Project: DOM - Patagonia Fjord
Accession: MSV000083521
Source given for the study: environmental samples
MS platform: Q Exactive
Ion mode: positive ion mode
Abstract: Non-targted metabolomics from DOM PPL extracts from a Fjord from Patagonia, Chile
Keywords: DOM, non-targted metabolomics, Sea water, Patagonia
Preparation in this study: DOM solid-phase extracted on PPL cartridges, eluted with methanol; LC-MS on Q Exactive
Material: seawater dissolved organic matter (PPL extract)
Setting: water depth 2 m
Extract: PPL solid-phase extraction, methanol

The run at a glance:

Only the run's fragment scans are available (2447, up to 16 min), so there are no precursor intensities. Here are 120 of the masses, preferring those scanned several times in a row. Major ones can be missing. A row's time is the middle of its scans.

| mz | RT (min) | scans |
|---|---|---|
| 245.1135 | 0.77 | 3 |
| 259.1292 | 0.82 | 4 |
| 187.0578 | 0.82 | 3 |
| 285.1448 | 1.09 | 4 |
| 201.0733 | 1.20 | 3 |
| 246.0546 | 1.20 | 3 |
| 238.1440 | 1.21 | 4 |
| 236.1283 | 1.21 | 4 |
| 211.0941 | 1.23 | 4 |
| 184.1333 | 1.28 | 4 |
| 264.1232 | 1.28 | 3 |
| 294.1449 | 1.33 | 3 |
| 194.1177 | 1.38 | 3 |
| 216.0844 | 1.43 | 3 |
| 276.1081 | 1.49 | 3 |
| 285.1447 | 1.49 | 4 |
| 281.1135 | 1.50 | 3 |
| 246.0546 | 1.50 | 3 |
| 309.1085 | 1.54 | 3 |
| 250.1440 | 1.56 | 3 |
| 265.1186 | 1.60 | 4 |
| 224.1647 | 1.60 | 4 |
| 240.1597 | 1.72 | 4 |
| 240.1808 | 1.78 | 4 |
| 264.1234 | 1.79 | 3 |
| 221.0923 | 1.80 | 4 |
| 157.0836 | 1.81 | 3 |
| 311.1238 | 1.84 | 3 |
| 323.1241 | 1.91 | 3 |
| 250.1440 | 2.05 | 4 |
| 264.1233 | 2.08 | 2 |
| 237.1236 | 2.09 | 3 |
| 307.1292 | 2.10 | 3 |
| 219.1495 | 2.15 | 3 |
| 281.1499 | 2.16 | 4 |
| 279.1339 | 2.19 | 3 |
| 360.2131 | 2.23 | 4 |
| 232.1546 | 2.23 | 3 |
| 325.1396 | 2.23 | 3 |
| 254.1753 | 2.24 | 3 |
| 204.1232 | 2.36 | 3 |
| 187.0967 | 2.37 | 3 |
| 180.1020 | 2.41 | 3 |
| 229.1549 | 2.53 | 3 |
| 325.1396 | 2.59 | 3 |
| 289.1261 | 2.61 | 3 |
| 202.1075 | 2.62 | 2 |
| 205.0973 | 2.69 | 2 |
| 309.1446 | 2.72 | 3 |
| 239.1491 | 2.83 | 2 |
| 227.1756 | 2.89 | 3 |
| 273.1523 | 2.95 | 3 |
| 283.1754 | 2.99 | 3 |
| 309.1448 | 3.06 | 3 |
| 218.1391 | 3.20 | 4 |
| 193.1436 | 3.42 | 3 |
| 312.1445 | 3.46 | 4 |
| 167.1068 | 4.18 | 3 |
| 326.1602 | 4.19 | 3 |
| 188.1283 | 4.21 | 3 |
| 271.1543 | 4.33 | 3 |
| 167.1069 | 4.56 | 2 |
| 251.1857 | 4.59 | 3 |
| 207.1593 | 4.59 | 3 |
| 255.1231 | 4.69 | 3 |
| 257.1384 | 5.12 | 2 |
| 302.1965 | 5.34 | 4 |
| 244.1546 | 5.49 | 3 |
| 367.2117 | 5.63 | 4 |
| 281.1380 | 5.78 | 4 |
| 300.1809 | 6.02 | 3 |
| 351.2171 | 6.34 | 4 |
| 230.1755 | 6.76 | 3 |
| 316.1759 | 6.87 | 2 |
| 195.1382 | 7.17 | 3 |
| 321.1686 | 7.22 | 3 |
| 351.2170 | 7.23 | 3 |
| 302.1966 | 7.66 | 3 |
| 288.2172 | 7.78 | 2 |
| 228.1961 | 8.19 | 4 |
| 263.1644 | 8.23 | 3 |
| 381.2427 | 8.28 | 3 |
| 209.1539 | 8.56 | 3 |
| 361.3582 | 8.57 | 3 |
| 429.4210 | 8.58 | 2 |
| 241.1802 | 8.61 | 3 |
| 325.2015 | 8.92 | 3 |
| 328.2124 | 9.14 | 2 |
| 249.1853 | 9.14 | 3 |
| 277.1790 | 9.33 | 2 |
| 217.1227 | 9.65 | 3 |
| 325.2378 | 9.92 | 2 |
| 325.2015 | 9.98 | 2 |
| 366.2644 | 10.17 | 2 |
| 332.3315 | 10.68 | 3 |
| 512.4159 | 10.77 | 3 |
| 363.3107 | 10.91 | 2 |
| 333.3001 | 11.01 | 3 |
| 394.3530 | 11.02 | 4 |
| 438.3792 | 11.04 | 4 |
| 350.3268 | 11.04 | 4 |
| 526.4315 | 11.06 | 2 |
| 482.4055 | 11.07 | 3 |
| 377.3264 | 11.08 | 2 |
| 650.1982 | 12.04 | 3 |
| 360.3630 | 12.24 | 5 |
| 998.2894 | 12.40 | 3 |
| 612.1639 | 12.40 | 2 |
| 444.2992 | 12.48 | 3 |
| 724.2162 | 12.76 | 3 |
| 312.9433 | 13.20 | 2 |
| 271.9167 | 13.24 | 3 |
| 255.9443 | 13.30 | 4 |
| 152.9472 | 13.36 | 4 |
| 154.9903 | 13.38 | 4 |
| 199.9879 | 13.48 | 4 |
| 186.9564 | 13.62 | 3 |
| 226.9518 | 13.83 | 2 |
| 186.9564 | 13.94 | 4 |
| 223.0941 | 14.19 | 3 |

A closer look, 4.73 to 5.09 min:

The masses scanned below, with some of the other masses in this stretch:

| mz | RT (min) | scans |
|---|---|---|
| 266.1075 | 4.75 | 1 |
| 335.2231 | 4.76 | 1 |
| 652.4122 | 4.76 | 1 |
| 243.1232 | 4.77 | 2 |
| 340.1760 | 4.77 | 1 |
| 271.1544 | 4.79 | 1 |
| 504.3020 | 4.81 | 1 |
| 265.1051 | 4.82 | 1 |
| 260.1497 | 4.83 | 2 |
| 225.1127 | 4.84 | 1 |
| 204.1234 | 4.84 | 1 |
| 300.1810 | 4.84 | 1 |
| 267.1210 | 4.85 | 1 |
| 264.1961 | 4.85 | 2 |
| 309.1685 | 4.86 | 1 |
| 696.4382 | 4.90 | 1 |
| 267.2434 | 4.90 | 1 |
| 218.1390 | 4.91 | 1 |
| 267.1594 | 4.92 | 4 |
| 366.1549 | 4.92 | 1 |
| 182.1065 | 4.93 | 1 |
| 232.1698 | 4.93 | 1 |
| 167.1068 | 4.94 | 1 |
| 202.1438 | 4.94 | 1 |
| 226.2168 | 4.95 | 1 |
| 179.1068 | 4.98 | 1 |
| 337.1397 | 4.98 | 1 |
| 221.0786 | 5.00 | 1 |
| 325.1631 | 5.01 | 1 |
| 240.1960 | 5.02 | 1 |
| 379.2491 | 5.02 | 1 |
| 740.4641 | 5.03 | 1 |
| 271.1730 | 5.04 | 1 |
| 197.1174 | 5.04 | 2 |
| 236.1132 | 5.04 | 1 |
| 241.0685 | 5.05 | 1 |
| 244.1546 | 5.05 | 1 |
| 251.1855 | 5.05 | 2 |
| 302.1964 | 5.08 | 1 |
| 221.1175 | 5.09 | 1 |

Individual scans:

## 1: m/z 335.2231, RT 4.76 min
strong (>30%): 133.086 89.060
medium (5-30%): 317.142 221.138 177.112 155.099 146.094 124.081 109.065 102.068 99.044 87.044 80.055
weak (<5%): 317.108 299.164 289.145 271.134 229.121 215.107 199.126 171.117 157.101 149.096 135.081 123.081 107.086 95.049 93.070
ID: Likely formula C20H30O4 ([M+H]+, ion C20H31O4+).
Assigned peaks:
  109.065 = C7H9O+
  99.044 = C5H7O2+
  95.049 = C6H7O+
  87.044 = C4H7O2+

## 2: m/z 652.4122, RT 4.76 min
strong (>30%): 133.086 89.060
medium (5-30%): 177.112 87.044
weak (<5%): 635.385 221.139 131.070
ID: Level 3: C28H58O15 | [M+NH4]+ | HO-PEG14-OH or isomer | OCCOCCOCCOCCOCCOCCOCCOCCOCCOCCOCCOCCOCCOCCO.
Assigned peaks:
  635.385 = C28H59O15+ loss of NH3
  221.139 = C10H21O5+
  177.112 = C8H17O4+
  131.070 = C6H11O3+
  89.060 = C4H9O2+
  87.044 = C4H7O2+

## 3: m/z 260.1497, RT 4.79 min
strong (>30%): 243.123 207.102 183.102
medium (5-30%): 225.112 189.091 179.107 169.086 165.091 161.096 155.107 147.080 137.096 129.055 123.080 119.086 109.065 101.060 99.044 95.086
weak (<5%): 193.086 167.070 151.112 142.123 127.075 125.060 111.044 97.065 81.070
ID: Likely formula C12H18O5 ([M+NH4]+, ion C12H22NO5+).
Chance of each structure for C12H18O5 [M+NH4]+:
  O=C(O)CC1CCC2OC3CC2(CCC3O)O1: 0.09
  8-hydroxy-2,7-dimethyldeca-2,4-dienedioic acid, CC(=CC=CCC(C)C(O)CC(=O)O)C(=O)O: 0.04
  none of these: 0.87
Assigned peaks:
  243.123 = C12H19O5+ loss of NH3
  225.112 = C12H17O4+ loss of H2O + NH3
  207.102 = C12H15O3+ loss of 2 H2O + NH3
  189.091 = C12H13O2+
  183.102 = C10H15O3+ loss of C2H7NO2
  179.107 = C11H15O2+
  169.086 = C9H13O3+ loss of C3H9NO2
  165.091 = C10H13O2+
  161.096 = C11H13O+
  155.107 = C9H15O2+
  147.080 = C10H11O+
  137.096 = C9H13O+
  129.055 = C6H9O3+
  127.075 = C7H11O2+
  119.086 = C9H11+
  109.065 = C7H9O+
  101.060 = C5H9O2+
  99.044 = C5H7O2+
  95.086 = C7H11+

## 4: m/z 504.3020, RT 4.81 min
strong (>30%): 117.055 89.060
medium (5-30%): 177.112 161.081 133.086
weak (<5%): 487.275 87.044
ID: [M+NH4]+ of C21H42O12, probably COC(=O)COCCOCCOCCOCCOCCOCCOCCOCCOCCO. Class: Carboxylic acids and derivatives.
Chance of each structure for C21H42O12 [M+NH4]+:
  COC(=O)COCCOCCOCCOCCOCCOCCOCCOCCOCCO: 0.78
  none of these: 0.22
Assigned peaks:
  177.112 = C8H17O4+
  161.081 = C7H13O4+
  117.055 = C5H9O3+
  89.060 = C4H9O2+
  87.044 = C4H7O2+

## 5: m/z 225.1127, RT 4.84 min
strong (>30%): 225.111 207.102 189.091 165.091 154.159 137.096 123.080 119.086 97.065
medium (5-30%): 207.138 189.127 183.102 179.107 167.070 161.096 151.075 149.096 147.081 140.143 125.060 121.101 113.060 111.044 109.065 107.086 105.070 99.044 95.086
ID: Comes out with scan 3, and the two masses fit one molecule, C12H18O5, as [M+NH4]+ there and [M+H-H2O]+ here. From this scan alone: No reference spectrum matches. No formula scored well. Losses from the precursor: H2O to 207.102, 2 H2O to 189.091, CH2O2 to 179.107, C2H4O2 to 165.091. Small ions: 167.070 C9H11O3+, 165.091 C10H13O2+, 151.075 C9H11O2+, 149.096 C10H13O+, 137.096 C9H13O+, 125.060 C7H9O2+, 119.086 C9H11+, 113.060 C6H9O2+, 111.044 C6H7O2+, 109.065 C7H9O+, 107.086 C8H11+, 105.070 C8H9+, 99.044 C5H7O2+, 97.065 C6H9O+, 95.086 C7H11+.

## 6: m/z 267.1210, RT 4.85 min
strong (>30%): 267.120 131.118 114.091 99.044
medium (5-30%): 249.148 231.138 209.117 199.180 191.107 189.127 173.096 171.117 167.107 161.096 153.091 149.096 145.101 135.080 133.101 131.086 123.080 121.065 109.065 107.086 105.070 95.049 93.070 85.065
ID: Likely formula C12H20O5 ([M+Na]+, ion C12H20NaO5+). This scan alone may not settle the call.
Assigned peaks:
  267.120 = C12H20NaO5+ (precursor)
  209.117 = C12H17O3+
  191.107 = C12H15O2+
  173.096 = C12H13O+
  167.107 = C10H15O2+
  161.096 = C11H13O+
  153.091 = C9H13O2+
  149.096 = C10H13O+
  145.101 = C11H13+
  135.080 = C9H11O+
  131.086 = C10H11+
  121.065 = C8H9O+
  109.065 = C7H9O+
  107.086 = C8H11+
  105.070 = C8H9+
  99.044 = C5H7O2+
  95.049 = C6H7O+
  93.070 = C7H9+
  85.065 = C5H9O+

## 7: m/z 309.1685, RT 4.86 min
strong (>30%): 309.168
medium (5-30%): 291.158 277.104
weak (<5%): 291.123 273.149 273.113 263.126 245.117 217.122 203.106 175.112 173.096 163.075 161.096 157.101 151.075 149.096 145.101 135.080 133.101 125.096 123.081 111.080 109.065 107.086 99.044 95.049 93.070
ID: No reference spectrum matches. No formula scored well. Losses from the precursor: H2O to 291.158, C2H6O to 263.126. Small ions: 157.101 C12H13+, 151.075 C9H11O2+, 149.096 C10H13O+, 145.101 C11H13+, 135.080 C9H11O+, 125.096 C8H13O+, 111.080 C7H11O+, 109.065 C7H9O+, 107.086 C8H11+, 99.044 C5H7O2+, 95.049 C6H7O+, 93.070 C7H9+.

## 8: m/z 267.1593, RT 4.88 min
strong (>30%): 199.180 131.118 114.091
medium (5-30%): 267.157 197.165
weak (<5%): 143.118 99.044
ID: Ion formula C15H23O4+; adduct and structure open. This scan alone may not settle the call. Some main peaks are unassigned, so the spectrum may be mixed.

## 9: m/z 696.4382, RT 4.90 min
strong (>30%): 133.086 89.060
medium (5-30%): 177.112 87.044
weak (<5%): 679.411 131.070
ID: [M+NH4]+ of C30H62O16, probably HO-PEG15-OH, OCCOCCOCCOCCOCCOCCOCCOCCOCCOCCOCCOCCOCCOCCOCCO. Class: Organooxygen compounds.
Chance of each structure for C30H62O16 [M+NH4]+:
  HO-PEG15-OH, OCCOCCOCCOCCOCCOCCOCCOCCOCCOCCOCCOCCOCCOCCOCCO: 0.89
  none of these: 0.11
Assigned peaks:
  177.112 = C8H17O4+
  131.070 = C6H11O3+
  89.060 = C4H9O2+
  87.044 = C4H7O2+

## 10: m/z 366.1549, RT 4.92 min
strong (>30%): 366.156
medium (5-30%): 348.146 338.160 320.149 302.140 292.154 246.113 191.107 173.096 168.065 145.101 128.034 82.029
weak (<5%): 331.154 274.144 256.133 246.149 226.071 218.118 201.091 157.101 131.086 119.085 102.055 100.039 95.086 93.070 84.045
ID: Likely formula C18H23NO7 ([M+H]+, ion C18H24NO7+).
Assigned peaks:
  366.156 = C18H24NO7+ (precursor)
  338.160 = C17H24NO6+ loss of CO
  320.149 = C17H22NO5+ loss of CH2O2
  292.154 = C16H22NO4+ loss of C2H2O3
  274.144 = C16H20NO3+ loss of C2H4O4
  256.133 = C16H18NO2+
  246.149 = C15H20NO2+
  246.113 = C14H16NO3+
  226.071 = C10H12NO5+
  218.118 = C13H16NO2+
  201.091 = C13H13O2+
  191.107 = C12H15O2+
  173.096 = C12H13O+
  168.065 = C8H10NO3+
  157.101 = C12H13+
  145.101 = C11H13+
  131.086 = C10H11+
  128.034 = C5H6NO3+
  119.085 = C9H11+
  102.055 = C4H8NO2+
  100.039 = C4H6NO2+
  95.086 = C7H11+
  93.070 = C7H9+
  84.045 = C4H6NO+
  82.029 = C4H4NO+

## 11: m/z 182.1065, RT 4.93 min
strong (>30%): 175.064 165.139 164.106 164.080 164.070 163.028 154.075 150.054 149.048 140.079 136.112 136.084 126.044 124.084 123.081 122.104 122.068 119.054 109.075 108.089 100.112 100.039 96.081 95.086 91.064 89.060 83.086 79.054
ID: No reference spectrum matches. No formula scored well. Losses from the precursor: C2H4 to 154.075, C4H8 to 126.044. Small ions: 136.112 C9H14N+, 100.112 C6H14N+.

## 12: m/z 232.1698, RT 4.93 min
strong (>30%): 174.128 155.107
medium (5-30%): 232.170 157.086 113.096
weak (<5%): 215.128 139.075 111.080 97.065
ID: Likely formula C15H21NO ([M+H]+, ion C15H22NO+).
Assigned peaks:
  232.170 = C15H22NO+ (precursor)
  174.128 = C12H16N+ loss of C3H6O
  113.096 = C7H13O+

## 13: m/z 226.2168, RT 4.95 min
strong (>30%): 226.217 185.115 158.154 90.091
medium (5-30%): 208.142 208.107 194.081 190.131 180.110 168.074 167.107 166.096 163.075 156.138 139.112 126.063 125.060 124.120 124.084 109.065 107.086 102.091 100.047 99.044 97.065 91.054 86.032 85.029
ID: Tentative composition C14H28NO+.

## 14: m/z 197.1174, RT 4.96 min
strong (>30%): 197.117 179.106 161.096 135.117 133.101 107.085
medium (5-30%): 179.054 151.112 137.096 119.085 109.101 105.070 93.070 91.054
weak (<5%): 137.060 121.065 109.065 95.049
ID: [M+H]+ of Loliolide (C11H16O3); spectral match. CC1(C)CC(O)CC2(C)OC(=O)C=C12. Compound class: Organoheterocyclic compounds > Benzofurans.
Assigned peaks:
  197.117 = C11H17O3+ (precursor)
  179.106 = C11H15O2+ loss of H2O
  161.096 = C11H13O+ loss of 2 H2O
  151.112 = C10H15O+ loss of CH2O2
  137.096 = C9H13O+ loss of C2H4O2
  137.060 = C8H9O2+ loss of C3H8O
  135.117 = C10H15+ loss of CH2O3
  121.065 = C8H9O+ loss of C3H8O2
  119.085 = C9H11+ loss of C2H6O3
  109.101 = C8H13+ loss of C3H4O3
  109.065 = C7H9O+ loss of C4H8O2
  107.085 = C8H11+ loss of C3H6O3
  105.070 = C8H9+ loss of C3H8O3
  95.049 = C6H7O+
  93.070 = C7H9+
  91.054 = C7H7+

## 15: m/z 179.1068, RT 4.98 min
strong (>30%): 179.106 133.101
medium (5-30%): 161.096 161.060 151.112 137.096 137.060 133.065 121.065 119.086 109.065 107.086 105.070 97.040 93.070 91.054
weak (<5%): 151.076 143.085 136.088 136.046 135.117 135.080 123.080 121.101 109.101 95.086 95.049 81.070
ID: Elutes with scan 14, and the two masses fit one molecule, C11H16O3, as [M+H]+ there and [M+H-H2O]+ here. The ion is then C11H15O2+.
Assigned peaks:
  179.106 = C11H15O2+ (precursor)
  161.096 = C11H13O+ loss of H2O
  151.112 = C10H15O+ loss of CO
  151.076 = C9H11O2+ loss of C2H4
  143.085 = C11H11+ loss of 2 H2O
  137.096 = C9H13O+ loss of C2H2O
  137.060 = C8H9O2+ loss of C3H6
  135.117 = C10H15+ loss of CO2
  135.080 = C9H11O+ loss of C2H4O
  133.065 = C9H9O+ loss of C2H6O
  121.065 = C8H9O+ loss of C3H6O
  119.086 = C9H11+ loss of C2H4O2
  109.101 = C8H13+ loss of C3H2O2
  109.065 = C7H9O+ loss of C4H6O
  107.086 = C8H11+ loss of C3H4O2
  105.070 = C8H9+ loss of C3H6O2
  95.086 = C7H11+ loss of C4H4O2
  95.049 = C6H7O+ loss of C5H8O
  93.070 = C7H9+ loss of C4H6O2
  91.054 = C7H7+ loss of C4H8O2
  81.070 = C6H9+ loss of C5H6O2

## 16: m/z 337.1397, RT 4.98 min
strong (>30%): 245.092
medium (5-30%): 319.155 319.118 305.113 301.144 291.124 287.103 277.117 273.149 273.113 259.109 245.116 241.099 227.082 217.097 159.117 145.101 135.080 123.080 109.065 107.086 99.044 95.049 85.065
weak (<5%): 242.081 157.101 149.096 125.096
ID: Ion formula C16H21N2O6+; adduct and structure open.
Assigned peaks:
  305.113 = C15H17N2O5+ loss of CH4O
  287.103 = C15H15N2O4+
  245.092 = C13H13N2O3+ loss of C3H8O3
  242.081 = C14H12NO3+
  227.082 = C13H11N2O2+
  217.097 = C12H13N2O2+
  159.117 = C12H15+
  157.101 = C12H13+
  149.096 = C10H13O+
  145.101 = C11H13+
  135.080 = C9H11O+
  125.096 = C8H13O+
  109.065 = C7H9O+
  107.086 = C8H11+
  99.044 = C5H7O2+
  95.049 = C6H7O+
  85.065 = C5H9O+

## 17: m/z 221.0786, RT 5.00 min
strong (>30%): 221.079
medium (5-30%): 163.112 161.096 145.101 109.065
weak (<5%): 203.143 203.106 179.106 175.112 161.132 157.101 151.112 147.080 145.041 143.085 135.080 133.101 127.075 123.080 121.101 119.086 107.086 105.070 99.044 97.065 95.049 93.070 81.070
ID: Likely formula C10H14O4 ([M+Na]+, ion C10H14NaO4+). This scan alone may not settle the call.
Assigned peaks:
  221.079 = C10H14NaO4+ (precursor)
  147.080 = C10H11O+
  135.080 = C9H11O+ loss of CH3NaO3
  127.075 = C7H11O2+ loss of C3H3NaO2
  119.086 = C9H11+
  109.065 = C7H9O+
  107.086 = C8H11+
  105.070 = C8H9+
  99.044 = C5H7O2+
  97.065 = C6H9O+
  95.049 = C6H7O+
  93.070 = C7H9+
  81.070 = C6H9+

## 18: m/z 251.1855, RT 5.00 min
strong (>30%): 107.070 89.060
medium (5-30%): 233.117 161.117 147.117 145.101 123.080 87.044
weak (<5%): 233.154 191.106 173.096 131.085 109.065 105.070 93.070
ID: Likely formula C12H26O5 ([M+H]+, ion C12H27O5+).
Assigned peaks:
  161.117 = C8H17O3+ loss of C4H10O2
  147.117 = C11H15+
  131.085 = C10H11+
  109.065 = C7H9O+
  107.070 = C4H11O3+
  89.060 = C4H9O2+
  87.044 = C4H7O2+

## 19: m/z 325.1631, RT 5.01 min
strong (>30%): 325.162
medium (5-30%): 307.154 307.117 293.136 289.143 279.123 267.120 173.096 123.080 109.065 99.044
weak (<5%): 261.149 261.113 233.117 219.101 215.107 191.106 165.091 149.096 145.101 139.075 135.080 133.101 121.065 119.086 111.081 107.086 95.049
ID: Tentative composition C15H26NaO6+. Another ion of the same compound would help confirm this.
Assigned peaks:
  325.162 = C15H26NaO6+ (precursor)
  293.136 = C14H22NaO5+ loss of CH4O
  267.120 = C12H20NaO5+ loss of C3H6O
  233.117 = C14H17O3+
  219.101 = C13H15O3+
  215.107 = C14H15O2+
  191.106 = C12H15O2+
  173.096 = C12H13O+
  165.091 = C10H13O2+
  149.096 = C10H13O+
  145.101 = C11H13+
  139.075 = C8H11O2+
  135.080 = C9H11O+
  121.065 = C8H9O+
  119.086 = C9H11+
  111.081 = C7H11O+
  109.065 = C7H9O+
  107.086 = C8H11+
  99.044 = C5H7O2+
  95.049 = C6H7O+

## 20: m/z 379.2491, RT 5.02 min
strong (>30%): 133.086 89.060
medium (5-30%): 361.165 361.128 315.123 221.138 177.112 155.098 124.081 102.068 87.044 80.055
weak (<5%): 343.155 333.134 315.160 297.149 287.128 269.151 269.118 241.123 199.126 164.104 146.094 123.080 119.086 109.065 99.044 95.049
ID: Tentative composition C22H35O5+.
Assigned peaks:
  109.065 = C7H9O+
  99.044 = C5H7O2+
  87.044 = C4H7O2+

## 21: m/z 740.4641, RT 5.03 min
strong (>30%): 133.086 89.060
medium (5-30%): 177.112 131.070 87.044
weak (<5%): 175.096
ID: [M+NH4]+ of C32H66O17, probably HO-PEG16-OH, OCCOCCOCCOCCOCCOCCOCCOCCOCCOCCOCCOCCOCCOCCOCCOCCO. Class: Organooxygen compounds.
Chance of each structure for C32H66O17 [M+NH4]+:
  HO-PEG16-OH, OCCOCCOCCOCCOCCOCCOCCOCCOCCOCCOCCOCCOCCOCCOCCOCCO: 0.84
  none of these: 0.16
Assigned peaks:
  177.112 = C8H17O4+
  131.070 = C6H11O3+
  89.060 = C4H9O2+
  87.044 = C4H7O2+

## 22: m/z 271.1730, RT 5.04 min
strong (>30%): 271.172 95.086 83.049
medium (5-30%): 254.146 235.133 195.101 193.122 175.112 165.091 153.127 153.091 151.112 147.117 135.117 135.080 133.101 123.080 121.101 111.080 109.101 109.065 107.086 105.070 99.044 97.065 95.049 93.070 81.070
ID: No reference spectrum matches. Candidate ion formulas, none certain: C15H27O2S+ 0.86. Assuming C15H27O2S+: fragment formulas: 193.122 C12H17O2+, 175.112 C12H15O+, 165.091 C10H13O2+, 153.127 C10H17O+, 153.091 C9H13O2+, 151.112 C10H15O+, 147.117 C11H15+, 135.117 C10H15+, 135.080 C9H11O+, 111.080 C7H11O+, 109.101 C8H13+, 109.065 C7H9O+, 107.086 C8H11+, 105.070 C8H9+, 99.044 C5H7O2+, 97.065 C6H9O+, 95.086 C7H11+, 95.049 C6H7O+, 93.070 C7H9+, 83.049 C5H7O+, 81.070 C6H9+.

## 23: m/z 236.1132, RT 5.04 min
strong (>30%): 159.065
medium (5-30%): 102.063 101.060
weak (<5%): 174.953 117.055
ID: [M+NH4]+ of C9H14O6, probably triacetin, CC(=O)OCC(COC(C)=O)OC(C)=O.
Chance of each structure for C9H14O6 [M+NH4]+:
  triacetin, CC(=O)OCC(COC(C)=O)OC(C)=O: 0.73
  1,1-diacetyloxypropan-2-yl acetate, CC(=O)OC(C)C(OC(C)=O)OC(C)=O: 0.06
  none of these: 0.21
Assigned peaks:
  159.065 = C7H11O4+ loss of C2H7NO2
  117.055 = C5H9O3+
  101.060 = C5H9O2+

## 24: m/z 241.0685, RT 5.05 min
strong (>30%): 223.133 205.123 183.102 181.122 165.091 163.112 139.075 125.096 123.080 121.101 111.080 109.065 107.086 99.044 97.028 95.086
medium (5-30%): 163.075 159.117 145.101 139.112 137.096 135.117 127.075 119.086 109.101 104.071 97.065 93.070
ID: Comes out with scan 23, and together they fit one molecule, C9H14O6, as [M+NH4]+ there and [M+Na]+ here. So this ion is probably C9H14NaO6+.

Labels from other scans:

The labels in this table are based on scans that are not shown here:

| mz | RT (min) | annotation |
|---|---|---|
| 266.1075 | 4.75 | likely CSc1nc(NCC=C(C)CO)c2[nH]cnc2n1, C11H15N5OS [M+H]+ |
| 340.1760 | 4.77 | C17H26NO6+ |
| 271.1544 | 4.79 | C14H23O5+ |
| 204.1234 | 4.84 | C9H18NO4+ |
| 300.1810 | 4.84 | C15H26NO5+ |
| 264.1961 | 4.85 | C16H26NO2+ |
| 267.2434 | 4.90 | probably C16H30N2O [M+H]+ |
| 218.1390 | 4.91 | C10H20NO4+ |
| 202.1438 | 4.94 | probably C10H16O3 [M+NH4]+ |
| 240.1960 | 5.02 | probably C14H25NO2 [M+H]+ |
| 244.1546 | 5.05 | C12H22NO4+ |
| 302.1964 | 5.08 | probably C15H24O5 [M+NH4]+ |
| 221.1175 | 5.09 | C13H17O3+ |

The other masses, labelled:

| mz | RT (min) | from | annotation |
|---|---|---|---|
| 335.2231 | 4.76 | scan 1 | probably C20H30O4 [M+H]+ |
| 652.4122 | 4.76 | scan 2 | tentatively HO-PEG14-OH or an isomer, C28H58O15 [M+NH4]+, usually a lab contaminant |
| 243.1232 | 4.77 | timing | probably [M+H]+ of the molecule that gives 260.1497 (C12H18O5) |
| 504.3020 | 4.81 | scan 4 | likely COC(=O)COCCOCCOCCOCCOCCOCCOCCOCCOCCO, C21H42O12 [M+NH4]+, usually a lab contaminant |
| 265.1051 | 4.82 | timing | probably [M+Na]+ of the molecule that gives 260.1497 (C12H18O5) |
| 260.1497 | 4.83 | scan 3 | probably C12H18O5 [M+NH4]+ |
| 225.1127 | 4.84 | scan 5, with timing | probably [M+H-H2O]+ of the molecule that gives 260.1497 (C12H18O5) |
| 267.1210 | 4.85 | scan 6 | probably C12H20O5 [M+Na]+ |
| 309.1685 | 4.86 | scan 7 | not assigned |
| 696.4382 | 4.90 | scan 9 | likely HO-PEG15-OH, C30H62O16 [M+NH4]+, usually a lab contaminant |
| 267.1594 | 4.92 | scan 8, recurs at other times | probably C15H23O4+ (the spectrum may be mixed) (perhaps background, or a peak's tail) |
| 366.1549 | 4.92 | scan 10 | probably C18H23NO7 [M+H]+ |
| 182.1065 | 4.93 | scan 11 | not assigned |
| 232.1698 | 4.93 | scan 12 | probably C15H21NO [M+H]+ |
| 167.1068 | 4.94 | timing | probably [M+H-H2O]+ of the molecule that gives 202.1438 (C10H16O3) |
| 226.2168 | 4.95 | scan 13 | tentatively C14H28NO+ |
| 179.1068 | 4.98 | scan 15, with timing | probably [M+H-H2O]+ of the molecule that gives 197.1174 (putatively Loliolide) |
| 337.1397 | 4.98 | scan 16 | C16H21N2O6+ |
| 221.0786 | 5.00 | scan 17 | probably C10H14O4 [M+Na]+ |
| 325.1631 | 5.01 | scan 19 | tentatively C15H26NaO6+ |
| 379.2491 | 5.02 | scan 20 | tentatively C22H35O5+ |
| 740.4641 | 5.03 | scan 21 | likely HO-PEG16-OH, C32H66O17 [M+NH4]+, usually a lab contaminant |
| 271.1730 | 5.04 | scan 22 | not assigned |
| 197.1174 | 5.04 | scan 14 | putatively Loliolide, C11H16O3 [M+H]+ |
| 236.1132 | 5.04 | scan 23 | likely triacetin, C9H14O6 [M+NH4]+ |
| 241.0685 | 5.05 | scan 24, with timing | probably [M+Na]+ of the molecule that gives 236.1132 (likely triacetin) |
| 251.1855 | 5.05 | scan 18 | probably C12H26O5 [M+H]+ |

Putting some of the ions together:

- At 4.83 min, 4 masses probably come from one molecule, C12H18O5: 260.1497 [M+NH4]+, 243.1232 [M+H]+, 265.1051 [M+Na]+ and 225.1127 [M+H-H2O]+.
- At 4.94 min, 2 masses probably come from one molecule, C10H16O3: 202.1438 [M+NH4]+ and 167.1068 [M+H-H2O]+.
- At 5.04 min, 2 masses probably come from one molecule, putatively Loliolide (C11H16O3): 197.1174 [M+H]+ and 179.1068 [M+H-H2O]+.
- At 5.04 min, 2 masses probably come from one molecule, likely triacetin (C9H14O6): 236.1132 [M+NH4]+ and 241.0685 [M+Na]+.